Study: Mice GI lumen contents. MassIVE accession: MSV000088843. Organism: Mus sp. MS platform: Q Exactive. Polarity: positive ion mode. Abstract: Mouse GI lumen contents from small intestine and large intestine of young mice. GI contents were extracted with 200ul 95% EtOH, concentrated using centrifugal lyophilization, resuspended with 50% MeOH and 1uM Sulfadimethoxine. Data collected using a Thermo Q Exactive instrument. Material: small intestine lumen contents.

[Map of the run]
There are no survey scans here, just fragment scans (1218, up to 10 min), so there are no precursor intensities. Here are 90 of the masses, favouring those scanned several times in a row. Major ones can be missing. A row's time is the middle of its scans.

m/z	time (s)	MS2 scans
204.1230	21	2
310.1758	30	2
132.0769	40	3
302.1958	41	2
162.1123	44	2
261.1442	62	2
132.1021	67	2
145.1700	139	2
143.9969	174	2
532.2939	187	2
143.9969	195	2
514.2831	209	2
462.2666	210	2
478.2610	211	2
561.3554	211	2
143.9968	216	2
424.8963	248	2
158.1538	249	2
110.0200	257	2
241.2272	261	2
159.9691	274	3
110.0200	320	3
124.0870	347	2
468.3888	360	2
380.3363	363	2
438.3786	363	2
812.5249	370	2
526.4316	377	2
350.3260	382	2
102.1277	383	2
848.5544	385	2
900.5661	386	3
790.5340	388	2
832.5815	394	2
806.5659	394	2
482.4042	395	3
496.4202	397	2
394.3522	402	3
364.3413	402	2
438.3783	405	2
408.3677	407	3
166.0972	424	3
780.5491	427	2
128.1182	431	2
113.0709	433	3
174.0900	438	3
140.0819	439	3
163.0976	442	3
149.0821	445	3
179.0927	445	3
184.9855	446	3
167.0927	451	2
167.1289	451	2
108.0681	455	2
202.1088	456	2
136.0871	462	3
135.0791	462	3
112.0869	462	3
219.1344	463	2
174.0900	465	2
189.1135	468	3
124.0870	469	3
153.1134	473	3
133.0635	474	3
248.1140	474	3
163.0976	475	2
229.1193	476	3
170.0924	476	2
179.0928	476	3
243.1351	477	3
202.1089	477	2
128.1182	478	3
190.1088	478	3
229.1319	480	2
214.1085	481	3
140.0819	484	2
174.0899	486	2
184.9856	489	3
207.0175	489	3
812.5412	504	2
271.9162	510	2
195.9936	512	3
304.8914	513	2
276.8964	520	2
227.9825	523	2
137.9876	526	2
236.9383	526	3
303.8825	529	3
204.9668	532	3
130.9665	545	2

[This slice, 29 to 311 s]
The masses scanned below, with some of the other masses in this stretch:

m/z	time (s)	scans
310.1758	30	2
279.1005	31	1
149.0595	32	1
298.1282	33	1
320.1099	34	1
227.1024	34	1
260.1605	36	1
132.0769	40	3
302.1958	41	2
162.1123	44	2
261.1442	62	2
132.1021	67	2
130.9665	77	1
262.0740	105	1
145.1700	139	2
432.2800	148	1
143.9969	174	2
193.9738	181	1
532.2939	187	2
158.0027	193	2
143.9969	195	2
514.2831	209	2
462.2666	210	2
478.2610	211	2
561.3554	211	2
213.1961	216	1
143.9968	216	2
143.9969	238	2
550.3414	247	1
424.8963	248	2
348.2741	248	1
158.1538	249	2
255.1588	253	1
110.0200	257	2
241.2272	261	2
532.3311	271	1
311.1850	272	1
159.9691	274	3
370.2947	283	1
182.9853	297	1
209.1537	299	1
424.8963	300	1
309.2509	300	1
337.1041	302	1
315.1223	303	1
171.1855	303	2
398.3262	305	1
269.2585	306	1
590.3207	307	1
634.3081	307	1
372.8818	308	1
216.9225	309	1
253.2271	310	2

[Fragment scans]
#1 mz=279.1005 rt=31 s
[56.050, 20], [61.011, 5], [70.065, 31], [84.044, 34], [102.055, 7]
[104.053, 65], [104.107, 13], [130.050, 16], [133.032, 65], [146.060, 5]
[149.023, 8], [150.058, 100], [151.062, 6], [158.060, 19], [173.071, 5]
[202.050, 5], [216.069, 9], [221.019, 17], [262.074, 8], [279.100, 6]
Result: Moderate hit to gamma-Glutamylmethionine, CSCCC(N=C(O)CCC(N)C(=O)O)C(=O)O; C10H18N2O5S as [M+H]+. The formula is firmer than the structure. Compound class: Carboxylic acids and derivatives.
Peak formulas, by exact mass: m/z 56.050 C3H6N+; m/z 61.011 C2H5S+; m/z 84.044 C4H6NO+; m/z 102.055 C4H8NO2+; m/z 104.053 C4H10NS+; m/z 130.050 C5H8NO3+; m/z 133.032 C5H9O2S+; m/z 150.058 C5H12NO2S+; m/z 216.069 C9H14NO3S+; m/z 262.074 C10H16NO5S+; m/z 279.100 C10H19N2O5S+ (precursor)

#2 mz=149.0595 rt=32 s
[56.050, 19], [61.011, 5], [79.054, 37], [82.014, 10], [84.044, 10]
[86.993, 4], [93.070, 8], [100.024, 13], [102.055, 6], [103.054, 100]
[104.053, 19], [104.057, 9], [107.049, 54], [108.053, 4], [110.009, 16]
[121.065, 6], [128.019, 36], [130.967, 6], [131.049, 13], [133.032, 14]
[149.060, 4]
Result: C9H9O2+; most likely C9H8O2 as [M+H]+. No structure assigned.
Peak formulas, by exact mass: m/z 79.054 C6H7+; m/z 93.070 C7H9+; m/z 103.054 C8H7+; m/z 107.049 C7H7O+; m/z 121.065 C8H9O+; m/z 131.049 C9H7O+; m/z 149.060 C9H9O2+ (precursor)

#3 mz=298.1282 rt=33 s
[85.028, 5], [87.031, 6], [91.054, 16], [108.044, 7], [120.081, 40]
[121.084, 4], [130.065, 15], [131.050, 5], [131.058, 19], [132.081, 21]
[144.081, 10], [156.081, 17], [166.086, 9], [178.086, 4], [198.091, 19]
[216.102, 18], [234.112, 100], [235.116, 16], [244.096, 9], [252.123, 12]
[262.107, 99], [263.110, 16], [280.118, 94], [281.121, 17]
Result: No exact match. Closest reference: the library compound, O=CC(NC(Cc1ccccc1)C(=O)O)C(O)C(O)C(O)CO ([M+H]+ 328.1391), shifted by -30.0106 (-CH2O). 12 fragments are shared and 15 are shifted. Formula C14H19NO6, [M+H]+. The scaffold is a hypothesis.
Peak formulas, by exact mass: m/z 85.028 C4H5O2+; m/z 91.054 C7H7+; m/z 120.081 C8H10N+; m/z 130.065 C9H8N+; m/z 131.050 C9H7O+; m/z 132.081 C9H10N+; m/z 144.081 C10H10N+; m/z 156.081 C11H10N+; m/z 166.086 C9H12NO2+; m/z 178.086 C10H12NO2+; m/z 198.091 C13H12NO+; m/z 216.102 C13H14NO2+; m/z 234.112 C13H16NO3+; m/z 244.096 C14H14NO3+; m/z 252.123 C13H18NO4+; m/z 262.107 C14H16NO4+; m/z 280.118 C14H18NO5+

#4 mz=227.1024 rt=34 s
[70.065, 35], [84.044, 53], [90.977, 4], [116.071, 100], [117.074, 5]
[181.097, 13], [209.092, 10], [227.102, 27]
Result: C10H14N2O4, seen as [M+H]+. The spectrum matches PyroGlu-Pro, O=C(O)C1CCCN1C(=O)C1CCC(=O)N1 (MSI level 2). Stereochemistry is not determined. (Organic acids and derivatives > Carboxylic acids and derivatives).
Peak formulas, by exact mass: m/z 70.065 C4H8N+ pyrrolinium (proline/pyrrolidine immonium); m/z 84.044 C4H6NO+ from *C1CCC(=O)N1; m/z 116.071 C5H10NO2+; m/z 181.097 C9H13N2O2+; m/z 209.092 C10H13N2O3+; m/z 227.102 C10H15N2O4+ (precursor)

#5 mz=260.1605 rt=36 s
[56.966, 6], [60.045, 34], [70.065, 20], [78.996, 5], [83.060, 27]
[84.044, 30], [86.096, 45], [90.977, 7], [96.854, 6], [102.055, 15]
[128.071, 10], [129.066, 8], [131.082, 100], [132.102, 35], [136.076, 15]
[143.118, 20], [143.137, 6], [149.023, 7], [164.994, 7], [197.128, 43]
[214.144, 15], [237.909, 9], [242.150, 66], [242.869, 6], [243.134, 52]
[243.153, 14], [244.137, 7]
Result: C11H22N3O4+; most likely C11H21N3O4 as [M+H]+. No structure assigned. Class: Carboxylic acids and derivatives.
Peak formulas, by exact mass: m/z 60.045 C2H6NO+; m/z 70.065 C4H8N+; m/z 83.060 C4H7N2+; m/z 84.044 C4H6NO+; m/z 86.096 C5H12N+; m/z 102.055 C4H8NO2+; m/z 128.071 C6H10NO2+; m/z 129.066 C5H9N2O2+; m/z 131.082 C5H11N2O2+; m/z 132.102 C6H14NO2+; m/z 136.076 C8H10NO+; m/z 143.118 C7H15N2O+; m/z 197.128 C10H17N2O2+; m/z 242.150 C11H20N3O3+; m/z 243.134 C11H19N2O4+

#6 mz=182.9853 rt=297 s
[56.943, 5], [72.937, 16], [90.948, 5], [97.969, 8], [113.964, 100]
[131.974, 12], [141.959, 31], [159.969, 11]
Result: Likely inorganic or metal-containing ion.

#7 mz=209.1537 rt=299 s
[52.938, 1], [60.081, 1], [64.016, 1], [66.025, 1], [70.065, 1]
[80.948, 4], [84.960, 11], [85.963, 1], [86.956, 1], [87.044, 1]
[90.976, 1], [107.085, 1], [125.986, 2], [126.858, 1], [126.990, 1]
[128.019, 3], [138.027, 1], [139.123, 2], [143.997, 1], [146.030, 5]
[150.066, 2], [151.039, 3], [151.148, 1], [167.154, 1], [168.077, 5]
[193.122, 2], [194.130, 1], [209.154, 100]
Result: Best ion formula, uncertain: C13H21O2+. This spectrum alone may not be enough to confirm it.

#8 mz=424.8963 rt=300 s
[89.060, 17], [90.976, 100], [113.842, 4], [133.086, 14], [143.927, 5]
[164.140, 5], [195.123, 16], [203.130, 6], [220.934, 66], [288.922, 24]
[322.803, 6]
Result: Low-mass fragments fit 133.086 C6H13O3+, 89.060 C4H9O2+.

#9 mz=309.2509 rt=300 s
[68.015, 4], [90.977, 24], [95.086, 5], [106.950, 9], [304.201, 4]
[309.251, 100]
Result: Best ion formula, uncertain: C16H34N2NaO2+. Another ion of the same compound would help confirm this.

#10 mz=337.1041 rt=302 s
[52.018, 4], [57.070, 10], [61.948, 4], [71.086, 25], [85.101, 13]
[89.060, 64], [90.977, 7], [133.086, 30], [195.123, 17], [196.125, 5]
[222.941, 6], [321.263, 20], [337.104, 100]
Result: [M+Na]+ of C18H18O5; best candidate, uncertain: Diethylene glycol dibenzoate, O=C(OCCOCCOC(=O)c1ccccc1)c1ccccc1. Another ion of the same compound would help confirm this.
Peak formulas, by exact mass: m/z 57.070 C4H9+; m/z 71.086 C5H11+; m/z 85.101 C6H13+; m/z 337.104 C18H18NaO5+ (precursor)

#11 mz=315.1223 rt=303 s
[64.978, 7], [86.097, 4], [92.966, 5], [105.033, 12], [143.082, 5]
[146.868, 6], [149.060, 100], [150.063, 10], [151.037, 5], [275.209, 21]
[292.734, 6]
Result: Comes out with scan 10, and the two masses fit one molecule, C18H18O5, as [M+Na]+ there and [M+H]+ here. That would make the ion C18H19O5+.
Structure candidates for C18H18O5 [M+H]+, most likely first: Diethylene glycol dibenzoate, O=C(OCCOCCOC(=O)c1ccccc1)c1ccccc1 (0.26); other (0.74)
Peak formulas, by exact mass: m/z 105.033 C7H5O+; m/z 149.060 C9H9O2+

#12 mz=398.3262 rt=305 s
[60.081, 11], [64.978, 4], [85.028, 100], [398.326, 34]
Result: Probably CAR 16:1, C23H44NO4, as [M]+.
Peak formulas, by exact mass: m/z 60.081 C3H10N+; m/z 85.028 C4H5O2+; m/z 398.326 C23H44NO4+ (precursor)

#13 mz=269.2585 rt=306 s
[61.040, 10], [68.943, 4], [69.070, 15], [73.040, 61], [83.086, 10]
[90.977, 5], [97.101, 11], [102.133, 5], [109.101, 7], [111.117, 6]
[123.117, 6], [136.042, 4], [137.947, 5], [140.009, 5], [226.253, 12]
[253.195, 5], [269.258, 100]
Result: C16H33N2O+; most likely C16H32N2O as [M+H]+. No structure assigned.
Peak formulas, by exact mass: m/z 69.070 C5H9+; m/z 73.040 C2H5N2O+; m/z 83.086 C6H11+; m/z 97.101 C7H13+; m/z 109.101 C8H13+; m/z 111.117 C8H15+; m/z 123.117 C9H15+; m/z 226.253 C15H32N+; m/z 269.258 C16H33N2O+ (precursor)

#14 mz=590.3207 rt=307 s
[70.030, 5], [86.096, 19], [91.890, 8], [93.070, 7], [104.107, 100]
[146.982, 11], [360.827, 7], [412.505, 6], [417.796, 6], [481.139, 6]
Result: Tentatively the lipid LPC 22:6 (C30H50NO7P, [M+Na]+).
Peak formulas, by exact mass: m/z 70.030 C3H4NO+; m/z 86.096 C5H12N+; m/z 93.070 C7H9+; m/z 104.107 C5H14NO+; m/z 146.982 C2H5NaO4P+

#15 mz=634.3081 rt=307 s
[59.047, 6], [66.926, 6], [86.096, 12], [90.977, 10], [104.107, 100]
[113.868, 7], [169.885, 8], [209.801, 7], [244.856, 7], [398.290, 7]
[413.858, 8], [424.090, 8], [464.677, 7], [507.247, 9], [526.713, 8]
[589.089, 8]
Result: Low-mass fragments fit 104.107 C5H14NO+, 86.096 C5H12N+.

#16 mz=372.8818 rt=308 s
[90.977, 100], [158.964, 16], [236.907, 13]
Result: Likely inorganic or metal-containing ion.

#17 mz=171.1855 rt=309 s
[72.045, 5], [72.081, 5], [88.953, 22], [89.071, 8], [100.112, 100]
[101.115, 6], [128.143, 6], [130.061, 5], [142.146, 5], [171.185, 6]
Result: C10H23N2+; most likely C10H22N2 as [M+H]+. No structure assigned.
Peak formulas, by exact mass: m/z 72.081 C4H10N+; m/z 100.112 C6H14N+; m/z 128.143 C8H18N+; m/z 171.185 C10H23N2+ (precursor)

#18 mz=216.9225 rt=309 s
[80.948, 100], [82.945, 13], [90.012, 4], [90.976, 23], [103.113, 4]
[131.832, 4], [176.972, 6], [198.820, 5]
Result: Likely salt cluster ion: C2O2ClF3Na3+.

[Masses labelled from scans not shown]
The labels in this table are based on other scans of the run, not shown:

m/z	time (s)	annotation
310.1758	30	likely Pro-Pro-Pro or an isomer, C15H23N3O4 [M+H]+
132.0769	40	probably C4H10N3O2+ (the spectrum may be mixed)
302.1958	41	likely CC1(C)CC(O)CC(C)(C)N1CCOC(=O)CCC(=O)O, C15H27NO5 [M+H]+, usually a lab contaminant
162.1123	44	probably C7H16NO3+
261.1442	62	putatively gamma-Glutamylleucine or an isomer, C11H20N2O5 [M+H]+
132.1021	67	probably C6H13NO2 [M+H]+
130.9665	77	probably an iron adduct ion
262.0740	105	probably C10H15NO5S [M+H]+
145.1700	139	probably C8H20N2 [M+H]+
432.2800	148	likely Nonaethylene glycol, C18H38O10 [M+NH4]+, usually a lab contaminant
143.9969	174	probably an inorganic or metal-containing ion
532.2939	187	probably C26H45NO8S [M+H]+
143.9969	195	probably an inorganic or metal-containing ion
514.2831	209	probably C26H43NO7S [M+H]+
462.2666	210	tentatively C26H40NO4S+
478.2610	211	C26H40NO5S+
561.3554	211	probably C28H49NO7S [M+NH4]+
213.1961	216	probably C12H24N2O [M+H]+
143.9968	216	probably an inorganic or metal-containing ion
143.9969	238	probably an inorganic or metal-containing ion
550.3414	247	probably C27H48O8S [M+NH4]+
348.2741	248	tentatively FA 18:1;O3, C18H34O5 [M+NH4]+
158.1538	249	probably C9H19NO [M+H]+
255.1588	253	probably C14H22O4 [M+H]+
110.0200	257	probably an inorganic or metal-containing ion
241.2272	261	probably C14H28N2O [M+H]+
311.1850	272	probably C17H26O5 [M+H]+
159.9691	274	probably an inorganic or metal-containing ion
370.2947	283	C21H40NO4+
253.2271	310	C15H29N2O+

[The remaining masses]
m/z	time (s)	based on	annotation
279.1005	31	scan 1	tentatively gamma-Glutamylmethionine or an isomer, C10H18N2O5S [M+H]+
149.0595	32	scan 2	probably C9H8O2 [M+H]+
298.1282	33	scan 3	probably C14H19NO6 [M+H]+
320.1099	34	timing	probably [M+Na]+ of the molecule that gives 298.1282 (C14H19NO6)
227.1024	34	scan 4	putatively PyroGlu-Pro, C10H14N2O4 [M+H]+
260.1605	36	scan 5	probably C11H21N3O4 [M+H]+
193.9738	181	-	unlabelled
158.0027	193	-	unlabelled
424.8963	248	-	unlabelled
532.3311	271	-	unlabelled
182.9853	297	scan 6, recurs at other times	probably an inorganic or metal-containing ion (perhaps background, or a peak's tail)
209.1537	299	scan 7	tentatively C13H21O2+
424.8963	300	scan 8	unlabelled
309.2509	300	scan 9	tentatively C16H34N2NaO2+
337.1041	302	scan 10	tentatively Diethylene glycol dibenzoate, C18H18O5 [M+Na]+, usually a lab contaminant
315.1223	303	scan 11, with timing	probably [M+H]+ of the molecule that gives 337.1041 (tentatively Diethylene glycol dibenzoate), usually a lab contaminant
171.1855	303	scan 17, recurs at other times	probably C10H22N2 [M+H]+ (perhaps background, or a peak's tail)
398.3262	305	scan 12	likely CAR 16:1, C23H44NO4 [M]+
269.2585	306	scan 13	probably C16H32N2O [M+H]+
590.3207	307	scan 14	tentatively LPC 22:6, C30H50NO7P [M+Na]+
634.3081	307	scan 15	unlabelled
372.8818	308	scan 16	probably an inorganic or metal-containing ion
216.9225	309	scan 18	probably a salt cluster ion

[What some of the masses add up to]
- At 33 s, 2 masses probably come from one molecule, C14H19NO6: 298.1282 [M+H]+ and 320.1099 [M+Na]+.
- At 302 s, 2 masses probably come from one molecule, tentatively Diethylene glycol dibenzoate (C18H18O5), usually a lab contaminant: 337.1041 [M+Na]+ and 315.1223 [M+H]+.